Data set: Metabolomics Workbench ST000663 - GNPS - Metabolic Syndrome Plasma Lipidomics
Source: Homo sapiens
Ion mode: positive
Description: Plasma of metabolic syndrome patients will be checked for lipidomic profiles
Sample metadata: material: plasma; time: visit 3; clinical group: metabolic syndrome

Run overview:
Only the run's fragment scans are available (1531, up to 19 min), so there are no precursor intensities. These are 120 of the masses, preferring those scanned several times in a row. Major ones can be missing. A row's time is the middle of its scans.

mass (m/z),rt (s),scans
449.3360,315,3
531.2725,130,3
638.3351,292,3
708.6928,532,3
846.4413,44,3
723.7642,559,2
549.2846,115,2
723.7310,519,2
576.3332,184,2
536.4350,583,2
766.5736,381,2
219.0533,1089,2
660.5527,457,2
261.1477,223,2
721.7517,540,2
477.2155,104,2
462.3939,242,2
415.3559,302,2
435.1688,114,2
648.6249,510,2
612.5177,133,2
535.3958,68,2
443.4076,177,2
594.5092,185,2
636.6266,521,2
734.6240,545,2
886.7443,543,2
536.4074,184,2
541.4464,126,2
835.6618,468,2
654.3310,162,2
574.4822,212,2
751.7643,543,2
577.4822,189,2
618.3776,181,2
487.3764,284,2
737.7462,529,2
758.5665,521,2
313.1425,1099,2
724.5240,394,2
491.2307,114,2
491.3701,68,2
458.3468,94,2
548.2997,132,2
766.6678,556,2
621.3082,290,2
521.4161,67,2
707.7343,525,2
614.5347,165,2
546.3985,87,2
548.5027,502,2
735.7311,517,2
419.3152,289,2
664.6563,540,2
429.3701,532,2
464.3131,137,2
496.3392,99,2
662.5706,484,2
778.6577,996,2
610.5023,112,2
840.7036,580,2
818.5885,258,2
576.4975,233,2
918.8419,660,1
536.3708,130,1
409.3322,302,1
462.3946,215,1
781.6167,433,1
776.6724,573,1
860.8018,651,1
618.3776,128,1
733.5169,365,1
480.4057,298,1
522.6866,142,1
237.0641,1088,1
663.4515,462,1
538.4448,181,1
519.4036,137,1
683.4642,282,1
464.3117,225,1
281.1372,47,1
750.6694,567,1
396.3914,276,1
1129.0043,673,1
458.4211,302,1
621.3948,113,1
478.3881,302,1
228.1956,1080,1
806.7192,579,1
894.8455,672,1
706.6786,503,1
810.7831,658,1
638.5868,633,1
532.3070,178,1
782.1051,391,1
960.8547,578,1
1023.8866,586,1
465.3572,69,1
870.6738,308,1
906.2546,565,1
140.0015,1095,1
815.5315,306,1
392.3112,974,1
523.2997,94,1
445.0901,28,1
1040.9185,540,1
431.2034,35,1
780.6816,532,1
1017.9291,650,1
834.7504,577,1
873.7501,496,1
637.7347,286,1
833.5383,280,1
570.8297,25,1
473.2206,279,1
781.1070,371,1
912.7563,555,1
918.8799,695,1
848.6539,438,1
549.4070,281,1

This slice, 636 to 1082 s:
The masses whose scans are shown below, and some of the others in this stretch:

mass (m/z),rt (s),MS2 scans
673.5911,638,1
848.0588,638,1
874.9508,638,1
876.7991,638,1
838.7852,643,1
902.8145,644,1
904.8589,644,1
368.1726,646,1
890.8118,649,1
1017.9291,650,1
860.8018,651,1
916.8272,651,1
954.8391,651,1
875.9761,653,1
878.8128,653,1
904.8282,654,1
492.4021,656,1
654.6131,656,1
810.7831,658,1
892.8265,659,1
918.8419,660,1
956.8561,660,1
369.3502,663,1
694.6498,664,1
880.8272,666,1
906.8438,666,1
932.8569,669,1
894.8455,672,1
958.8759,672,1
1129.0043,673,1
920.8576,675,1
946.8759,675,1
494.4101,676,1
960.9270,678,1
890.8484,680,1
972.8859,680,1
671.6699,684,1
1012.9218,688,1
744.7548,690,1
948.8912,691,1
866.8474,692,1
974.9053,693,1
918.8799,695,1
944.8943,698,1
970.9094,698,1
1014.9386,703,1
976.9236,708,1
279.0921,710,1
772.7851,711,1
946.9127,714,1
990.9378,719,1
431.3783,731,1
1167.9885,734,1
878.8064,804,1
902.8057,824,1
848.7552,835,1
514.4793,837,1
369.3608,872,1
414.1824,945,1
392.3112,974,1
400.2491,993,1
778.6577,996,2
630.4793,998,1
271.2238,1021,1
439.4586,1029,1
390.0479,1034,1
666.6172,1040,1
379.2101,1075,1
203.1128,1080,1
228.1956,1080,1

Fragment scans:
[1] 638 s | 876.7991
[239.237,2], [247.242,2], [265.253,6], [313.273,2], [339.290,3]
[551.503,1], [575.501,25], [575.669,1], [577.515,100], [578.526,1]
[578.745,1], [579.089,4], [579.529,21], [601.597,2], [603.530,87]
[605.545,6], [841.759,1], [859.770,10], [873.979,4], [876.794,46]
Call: triacylglycerol; TG 52:2; C55H102O6; [M+NH4]+. Only the total of carbons and double bonds is known.
Annotated peaks:
- m/z 265.253 C18H33O+
- m/z 575.501 C37H67O4+
- m/z 859.770 C55H103O6+ (NH3 lost)
- m/z 876.794 precursor

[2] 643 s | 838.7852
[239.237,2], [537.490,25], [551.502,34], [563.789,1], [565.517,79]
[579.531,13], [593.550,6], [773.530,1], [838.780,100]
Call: Lipid: TG 49:0 (C52H100O6, [M+NH4]+).
Annotated peaks:
- m/z 537.490 C34H65O4+
- m/z 551.502 C35H67O4+
- m/z 565.517 C36H69O4+
- m/z 579.531 C37H71O4+
- m/z 593.550 C38H73O4+
- m/z 838.780 precursor

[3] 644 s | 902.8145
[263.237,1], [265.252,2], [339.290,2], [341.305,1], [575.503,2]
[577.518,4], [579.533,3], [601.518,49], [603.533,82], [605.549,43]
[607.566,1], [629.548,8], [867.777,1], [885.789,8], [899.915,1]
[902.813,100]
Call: [M+NH4]+ of TG 54:3, C57H104O6 (rule-based lipid annotation). Sum composition; the individual chains are not resolved.
Annotated peaks:
- m/z 577.518 C37H69O4+
- m/z 601.518 C39H69O4+
- m/z 603.533 C39H71O4+
- m/z 605.549 C39H73O4+
- m/z 629.548 C41H73O4+
- m/z 885.789 C57H105O6+ (NH3 lost)
- m/z 902.813 precursor

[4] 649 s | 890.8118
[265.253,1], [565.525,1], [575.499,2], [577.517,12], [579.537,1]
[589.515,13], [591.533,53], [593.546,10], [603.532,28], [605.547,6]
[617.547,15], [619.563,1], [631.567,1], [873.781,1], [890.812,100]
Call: [M+NH4]+ of TG 53:2, C56H104O6 (rule-based lipid annotation). Sum composition; the individual chains are not resolved.
Annotated peaks:
- m/z 577.517 C37H69O4+
- m/z 589.515 C38H69O4+
- m/z 591.533 C38H71O4+
- m/z 603.532 C39H71O4+
- m/z 605.547 C39H73O4+
- m/z 617.547 C40H73O4+
- m/z 890.812 precursor

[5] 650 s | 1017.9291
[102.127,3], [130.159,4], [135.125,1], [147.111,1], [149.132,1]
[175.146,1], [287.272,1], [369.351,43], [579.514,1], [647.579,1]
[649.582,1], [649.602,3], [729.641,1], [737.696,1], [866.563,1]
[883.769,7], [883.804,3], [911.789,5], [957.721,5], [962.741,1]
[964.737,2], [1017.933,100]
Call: Fragments with one fitting formula: 130.159 C8H20N+, 102.127 C6H16N+. No confident formula. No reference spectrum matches.

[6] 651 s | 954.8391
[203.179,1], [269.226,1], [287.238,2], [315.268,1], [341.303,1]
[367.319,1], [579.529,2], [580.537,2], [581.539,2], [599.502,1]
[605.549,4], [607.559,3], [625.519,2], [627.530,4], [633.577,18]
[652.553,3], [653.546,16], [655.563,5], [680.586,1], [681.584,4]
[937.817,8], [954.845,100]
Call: The ion is C61H112NO6+.
Annotated peaks:
- m/z 203.179 C15H23+
- m/z 269.226 C20H29+
- m/z 287.238 C20H31O+
- m/z 315.268 C22H35O+
- m/z 341.303 C21H41O3+
- m/z 367.319 C23H43O3+
- m/z 599.502 C39H67O4+
- m/z 605.549 C39H73O4+
- m/z 625.519 C41H69O4+
- m/z 652.553 C39H74NO6+
- m/z 653.546 C43H73O4+
- m/z 655.563 C43H75O4+
- m/z 680.586 C41H78NO6+
- m/z 681.584 C45H77O4+
- m/z 937.817 C61H109O6+ (NH3 lost)
- m/z 954.845 precursor

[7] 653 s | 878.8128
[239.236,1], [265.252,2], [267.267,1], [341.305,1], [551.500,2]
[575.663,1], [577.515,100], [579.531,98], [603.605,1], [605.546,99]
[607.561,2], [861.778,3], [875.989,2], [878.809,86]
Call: triacylglycerol; TG 52:1; C55H104O6; [M+NH4]+. Only the total of carbons and double bonds is known.
Annotated peaks:
- m/z 577.515 C37H69O4+
- m/z 878.809 precursor

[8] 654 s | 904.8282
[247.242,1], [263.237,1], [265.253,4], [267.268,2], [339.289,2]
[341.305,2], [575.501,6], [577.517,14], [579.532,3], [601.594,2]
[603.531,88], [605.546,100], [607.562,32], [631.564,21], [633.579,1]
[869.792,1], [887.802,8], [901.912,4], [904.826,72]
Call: Level 3: TG 54:2 | C57H106O6 | [M+NH4]+.
Annotated peaks:
- m/z 265.253 C18H33O+
- m/z 575.501 C37H67O4+
- m/z 577.517 C37H69O4+
- m/z 603.531 C39H71O4+
- m/z 631.564 C41H75O4+
- m/z 887.802 C57H107O6+ (NH3 lost)
- m/z 904.826 precursor

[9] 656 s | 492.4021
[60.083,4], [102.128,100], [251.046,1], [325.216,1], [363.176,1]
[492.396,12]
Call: Fragments with one fitting formula: 102.128 C6H16N+. Tentative formulas, best first: C30H54NO4+ 0.56. If right, neutral C30H53NO4, [M+H]+. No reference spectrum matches.

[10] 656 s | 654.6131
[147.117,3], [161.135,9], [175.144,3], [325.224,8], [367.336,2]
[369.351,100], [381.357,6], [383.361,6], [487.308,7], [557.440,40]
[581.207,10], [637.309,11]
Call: Fragments are those of a cholesteryl ester. Mass fits CE 17:1, C44H76O2, as [M+NH4]+. The chain is known only by its carbons and double bonds.
Annotated peaks:
- m/z 369.351 C27H45+

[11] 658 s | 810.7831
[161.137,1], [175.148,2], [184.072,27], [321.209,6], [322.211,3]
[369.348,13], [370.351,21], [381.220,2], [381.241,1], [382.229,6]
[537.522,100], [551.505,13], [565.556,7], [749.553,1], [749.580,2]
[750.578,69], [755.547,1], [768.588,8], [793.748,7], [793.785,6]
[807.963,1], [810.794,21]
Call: Tentative composition C51H104NO5+. This scan alone may not settle the call.

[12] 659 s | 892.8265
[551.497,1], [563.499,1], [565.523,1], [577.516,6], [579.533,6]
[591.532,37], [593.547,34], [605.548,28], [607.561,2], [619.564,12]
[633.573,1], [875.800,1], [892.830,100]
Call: [M+NH4]+ of TG 53:1, C56H106O6 (rule-based lipid annotation). Sum composition; the individual chains are not resolved.
Annotated peaks:
- m/z 577.516 C37H69O4+
- m/z 579.533 C37H71O4+
- m/z 591.532 C38H71O4+
- m/z 593.547 C38H73O4+
- m/z 605.548 C39H73O4+
- m/z 619.564 C40H75O4+
- m/z 892.830 precursor

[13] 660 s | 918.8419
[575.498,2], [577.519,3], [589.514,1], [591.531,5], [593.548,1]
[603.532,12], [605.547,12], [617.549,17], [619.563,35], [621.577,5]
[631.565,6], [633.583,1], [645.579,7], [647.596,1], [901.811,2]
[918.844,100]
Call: Lipid: TG 55:2 (C58H108O6, [M+NH4]+). Sum composition; the individual chains are not resolved.
Annotated peaks:
- m/z 577.519 C37H69O4+
- m/z 603.532 C39H71O4+
- m/z 605.547 C39H73O4+
- m/z 617.549 C40H73O4+
- m/z 619.563 C40H75O4+
- m/z 631.565 C41H75O4+
- m/z 645.579 C42H77O4+
- m/z 918.844 precursor

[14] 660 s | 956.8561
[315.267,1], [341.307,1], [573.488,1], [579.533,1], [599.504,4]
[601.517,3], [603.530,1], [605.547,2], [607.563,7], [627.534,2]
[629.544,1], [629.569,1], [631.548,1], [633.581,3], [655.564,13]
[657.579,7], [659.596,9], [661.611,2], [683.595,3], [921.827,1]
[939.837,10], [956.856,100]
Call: [M+NH4]+ of TG 58:4, C61H110O6 (rule-based lipid annotation).
Annotated peaks:
- m/z 315.267 C22H35O+
- m/z 341.307 C21H41O3+
- m/z 573.488 C37H65O4+
- m/z 579.533 C37H71O4+
- m/z 599.504 C39H67O4+
- m/z 601.517 C39H69O4+
- m/z 605.547 C39H73O4+
- m/z 607.563 C39H75O4+
- m/z 627.534 C41H71O4+
- m/z 629.569 C38H77O6+
- m/z 633.581 C41H77O4+
- m/z 655.564 C43H75O4+
- m/z 657.579 C43H77O4+
- m/z 659.596 C43H79O4+
- m/z 661.611 C43H81O4+
- m/z 683.595 C45H79O4+
- m/z 921.827 C61H109O5+ (H2O + NH3 lost)
- m/z 939.837 C61H111O6+ (NH3 lost)
- m/z 956.856 precursor

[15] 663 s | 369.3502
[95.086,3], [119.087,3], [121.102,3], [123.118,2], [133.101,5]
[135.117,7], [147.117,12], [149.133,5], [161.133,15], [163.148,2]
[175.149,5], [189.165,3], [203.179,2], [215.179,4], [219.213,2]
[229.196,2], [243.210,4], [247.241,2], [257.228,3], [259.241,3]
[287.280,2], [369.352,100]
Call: The ion is C27H45+. Likely class: Steroids and steroid derivatives.
Annotated peaks:
- m/z 95.086 C7H11+
- m/z 119.087 C9H11+
- m/z 121.102 C9H13+
- m/z 133.101 C10H13+
- m/z 135.117 C10H15+
- m/z 147.117 C11H15+
- m/z 149.133 C11H17+
- m/z 161.133 C12H17+
- m/z 163.148 C12H19+
- m/z 175.149 C13H19+ (C14H26 lost)
- m/z 189.165 C14H21+ (C13H24 lost)
- m/z 203.179 C15H23+ (C12H22 lost)
- m/z 215.179 C16H23+ (C11H22 lost)
- m/z 219.213 C16H27+ (C11H18 lost)
- m/z 229.196 C17H25+ (C10H20 lost)
- m/z 243.210 C18H27+ (C9H18 lost)
- m/z 247.241 C18H31+ (C9H14 lost)
- m/z 257.228 C19H29+ (C8H16 lost)
- m/z 259.241 C19H31+ (C8H14 lost)
- m/z 369.352 precursor

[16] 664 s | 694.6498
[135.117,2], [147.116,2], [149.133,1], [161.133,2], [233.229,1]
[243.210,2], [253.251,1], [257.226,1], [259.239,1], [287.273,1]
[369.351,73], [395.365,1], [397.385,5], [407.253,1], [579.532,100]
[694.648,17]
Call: Level 3: CE 20:2 | C47H80O2 | [M+NH4]+.
Annotated peaks:
- m/z 369.351 C27H45+
- m/z 397.385 C29H49+
- m/z 694.648 precursor

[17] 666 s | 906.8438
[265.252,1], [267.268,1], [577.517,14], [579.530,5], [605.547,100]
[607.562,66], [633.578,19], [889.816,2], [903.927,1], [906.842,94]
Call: [M+NH4]+ of TG 54:1, C57H108O6 (rule-based lipid annotation). Only the total of carbons and double bonds is known.
Annotated peaks:
- m/z 577.517 C37H69O4+
- m/z 605.547 C39H73O4+
- m/z 607.562 C39H75O4+
- m/z 633.578 C41H77O4+
- m/z 906.842 precursor

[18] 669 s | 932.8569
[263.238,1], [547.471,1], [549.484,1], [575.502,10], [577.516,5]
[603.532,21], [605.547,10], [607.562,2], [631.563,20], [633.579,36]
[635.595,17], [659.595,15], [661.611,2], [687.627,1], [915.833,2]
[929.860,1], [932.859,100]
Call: [M+NH4]+ of TG 56:2, C59H110O6 (rule-based lipid annotation). Sum composition; the individual chains are not resolved.
Annotated peaks:
- m/z 575.502 C37H67O4+
- m/z 577.516 C37H69O4+
- m/z 603.532 C39H71O4+
- m/z 605.547 C39H73O4+
- m/z 607.562 C39H75O4+
- m/z 631.563 C41H75O4+
- m/z 633.579 C41H77O4+
- m/z 635.595 C41H79O4+
- m/z 659.595 C43H79O4+
- m/z 661.611 C43H81O4+
- m/z 915.833 C59H111O6+ (NH3 lost)
- m/z 932.859 precursor

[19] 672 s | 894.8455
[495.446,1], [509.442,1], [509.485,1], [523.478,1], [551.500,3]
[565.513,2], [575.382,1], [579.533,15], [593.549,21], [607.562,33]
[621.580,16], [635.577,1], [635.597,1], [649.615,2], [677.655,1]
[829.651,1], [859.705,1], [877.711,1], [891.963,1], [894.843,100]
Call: [M+NH4]+ of TG 53:0, C56H108O6 (rule-based lipid annotation).
Annotated peaks:
- m/z 551.500 C35H67O4+
- m/z 579.533 C37H71O4+
- m/z 593.549 C38H73O4+
- m/z 607.562 C39H75O4+
- m/z 621.580 C40H77O4+
- m/z 649.615 C42H81O4+
- m/z 894.843 precursor

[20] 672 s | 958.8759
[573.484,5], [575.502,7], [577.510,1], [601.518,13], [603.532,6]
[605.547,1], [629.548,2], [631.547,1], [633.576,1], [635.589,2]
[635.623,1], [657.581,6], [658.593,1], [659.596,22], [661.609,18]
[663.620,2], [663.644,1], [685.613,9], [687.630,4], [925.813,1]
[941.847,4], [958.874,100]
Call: Lipid: TG 58:3 (C61H112O6, [M+NH4]+).
Annotated peaks:
- m/z 575.502 C37H67O4+
- m/z 601.518 C39H69O4+
- m/z 603.532 C39H71O4+
- m/z 629.548 C41H73O4+
- m/z 657.581 C43H77O4+
- m/z 659.596 C43H79O4+
- m/z 661.609 C43H81O4+
- m/z 685.613 C45H81O4+
- m/z 687.630 C45H83O4+
- m/z 941.847 C61H113O6+ (NH3 lost)
- m/z 958.874 precursor

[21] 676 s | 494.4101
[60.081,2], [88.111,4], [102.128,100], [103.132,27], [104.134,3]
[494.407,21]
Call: Fragments with one fitting formula: 102.128 C6H16N+. Tentative formulas, best first: C32H52N3O+ 0.25. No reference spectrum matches.

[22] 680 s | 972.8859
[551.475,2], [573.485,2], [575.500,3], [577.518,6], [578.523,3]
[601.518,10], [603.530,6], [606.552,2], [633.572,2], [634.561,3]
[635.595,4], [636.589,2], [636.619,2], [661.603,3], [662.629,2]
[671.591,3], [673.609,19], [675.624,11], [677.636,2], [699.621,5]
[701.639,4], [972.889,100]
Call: Tentative composition C62H118NO6+.
Annotated peaks:
- m/z 573.485 C37H65O4+
- m/z 577.518 C37H69O4+
- m/z 601.518 C39H69O4+
- m/z 633.572 C40H75NO4+•
- m/z 635.595 C41H79O4+
- m/z 636.589 C40H78NO4+
- m/z 661.603 C42H79NO4+•
- m/z 673.609 C44H81O4+
- m/z 675.624 C44H83O4+
- m/z 699.621 C45H81NO4+•
- m/z 972.889 precursor

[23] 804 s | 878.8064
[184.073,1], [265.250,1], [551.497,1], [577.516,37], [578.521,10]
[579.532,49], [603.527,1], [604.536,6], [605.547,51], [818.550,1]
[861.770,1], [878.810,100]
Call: Tentative composition C55H106NO6+.

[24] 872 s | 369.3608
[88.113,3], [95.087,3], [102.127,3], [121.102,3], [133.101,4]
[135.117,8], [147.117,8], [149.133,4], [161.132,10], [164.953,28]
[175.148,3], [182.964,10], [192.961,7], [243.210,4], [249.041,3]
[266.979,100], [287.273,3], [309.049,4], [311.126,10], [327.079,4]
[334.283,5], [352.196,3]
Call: Fragments with one fitting formula: 161.132 C12H17+, 147.117 C11H15+, 135.117 C10H15+. No confident formula. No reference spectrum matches.

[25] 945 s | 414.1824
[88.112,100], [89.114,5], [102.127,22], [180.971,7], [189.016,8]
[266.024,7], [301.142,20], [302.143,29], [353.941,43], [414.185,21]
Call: Fragments with one fitting formula: 102.127 C6H16N+, 88.112 C5H14N+. No confident formula. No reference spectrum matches.

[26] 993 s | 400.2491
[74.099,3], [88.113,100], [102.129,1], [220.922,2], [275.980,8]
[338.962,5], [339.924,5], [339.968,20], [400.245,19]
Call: Fragments with one fitting formula: 88.113 C5H14N+. Tentative formulas, best first: C21H38NO4S+ 0.19; C24H34NO4+ 0.13. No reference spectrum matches.

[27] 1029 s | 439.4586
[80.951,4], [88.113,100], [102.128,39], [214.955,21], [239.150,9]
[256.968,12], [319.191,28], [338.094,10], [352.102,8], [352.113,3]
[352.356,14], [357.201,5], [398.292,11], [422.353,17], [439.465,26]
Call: Fragments with one fitting formula: 102.128 C6H16N+, 88.113 C5H14N+. Tentative formulas, best first: C28H59N2O+ 0.14. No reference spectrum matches.

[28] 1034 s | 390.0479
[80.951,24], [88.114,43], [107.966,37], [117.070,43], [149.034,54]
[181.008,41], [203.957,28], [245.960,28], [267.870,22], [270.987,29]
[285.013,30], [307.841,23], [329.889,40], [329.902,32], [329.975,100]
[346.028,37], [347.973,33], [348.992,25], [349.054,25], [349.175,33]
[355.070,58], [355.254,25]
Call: Fragments with one fitting formula: 117.070 C9H9+. No confident formula. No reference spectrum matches.

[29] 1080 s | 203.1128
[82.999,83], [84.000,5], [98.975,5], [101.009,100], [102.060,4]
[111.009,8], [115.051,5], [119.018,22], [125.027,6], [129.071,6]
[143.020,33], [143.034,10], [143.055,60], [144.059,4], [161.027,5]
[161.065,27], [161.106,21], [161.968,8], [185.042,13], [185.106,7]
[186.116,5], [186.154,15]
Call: No confident formula. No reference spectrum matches.

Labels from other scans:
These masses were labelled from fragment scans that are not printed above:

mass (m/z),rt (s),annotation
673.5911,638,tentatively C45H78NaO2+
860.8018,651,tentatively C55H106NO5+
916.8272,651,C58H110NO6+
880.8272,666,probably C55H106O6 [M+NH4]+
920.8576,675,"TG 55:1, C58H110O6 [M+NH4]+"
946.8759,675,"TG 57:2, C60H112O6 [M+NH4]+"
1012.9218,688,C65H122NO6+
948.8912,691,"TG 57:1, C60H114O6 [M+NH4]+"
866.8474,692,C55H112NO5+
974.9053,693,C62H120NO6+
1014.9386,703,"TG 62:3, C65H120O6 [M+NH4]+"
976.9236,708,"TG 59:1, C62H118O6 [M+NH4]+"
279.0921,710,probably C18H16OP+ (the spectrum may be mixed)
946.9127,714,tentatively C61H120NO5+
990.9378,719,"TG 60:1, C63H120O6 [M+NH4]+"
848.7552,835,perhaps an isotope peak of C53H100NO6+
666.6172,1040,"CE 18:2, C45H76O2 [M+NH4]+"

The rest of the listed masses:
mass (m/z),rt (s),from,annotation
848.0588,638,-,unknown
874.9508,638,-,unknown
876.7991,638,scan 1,"TG 52:2, C55H102O6 [M+NH4]+"
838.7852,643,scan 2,"TG 49:0, C52H100O6 [M+NH4]+"
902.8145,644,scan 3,"TG 54:3, C57H104O6 [M+NH4]+"
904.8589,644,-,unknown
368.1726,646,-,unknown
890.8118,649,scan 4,"TG 53:2, C56H104O6 [M+NH4]+"
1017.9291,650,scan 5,unknown
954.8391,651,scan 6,C61H112NO6+
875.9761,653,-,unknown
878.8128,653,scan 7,"TG 52:1, C55H104O6 [M+NH4]+"
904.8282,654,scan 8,"TG 54:2, C57H106O6 [M+NH4]+"
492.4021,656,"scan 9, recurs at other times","unknown (perhaps background, or a peak's tail)"
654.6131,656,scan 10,"CE 17:1, C44H76O2 [M+NH4]+"
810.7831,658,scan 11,tentatively C51H104NO5+
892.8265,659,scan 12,"TG 53:1, C56H106O6 [M+NH4]+"
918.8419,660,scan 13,"TG 55:2, C58H108O6 [M+NH4]+"
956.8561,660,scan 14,"TG 58:4, C61H110O6 [M+NH4]+"
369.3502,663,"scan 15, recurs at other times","C27H45+ (perhaps background, or a peak's tail)"
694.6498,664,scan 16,"CE 20:2, C47H80O2 [M+NH4]+"
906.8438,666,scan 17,"TG 54:1, C57H108O6 [M+NH4]+"
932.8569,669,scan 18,"TG 56:2, C59H110O6 [M+NH4]+"
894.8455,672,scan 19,"TG 53:0, C56H108O6 [M+NH4]+"
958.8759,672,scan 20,"TG 58:3, C61H112O6 [M+NH4]+"
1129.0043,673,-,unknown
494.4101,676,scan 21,unknown
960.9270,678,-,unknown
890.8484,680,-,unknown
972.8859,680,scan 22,tentatively C62H118NO6+
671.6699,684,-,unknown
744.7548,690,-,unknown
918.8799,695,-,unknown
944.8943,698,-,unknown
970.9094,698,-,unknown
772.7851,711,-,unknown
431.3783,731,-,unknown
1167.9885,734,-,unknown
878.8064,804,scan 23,perhaps an isotope peak of C55H106NO6+
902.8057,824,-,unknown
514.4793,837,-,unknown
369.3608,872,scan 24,unknown
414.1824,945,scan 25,unknown
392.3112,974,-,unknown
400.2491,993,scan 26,unknown
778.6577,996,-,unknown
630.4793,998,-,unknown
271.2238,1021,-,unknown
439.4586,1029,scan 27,unknown
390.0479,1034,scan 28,unknown
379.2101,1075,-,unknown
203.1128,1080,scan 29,unknown
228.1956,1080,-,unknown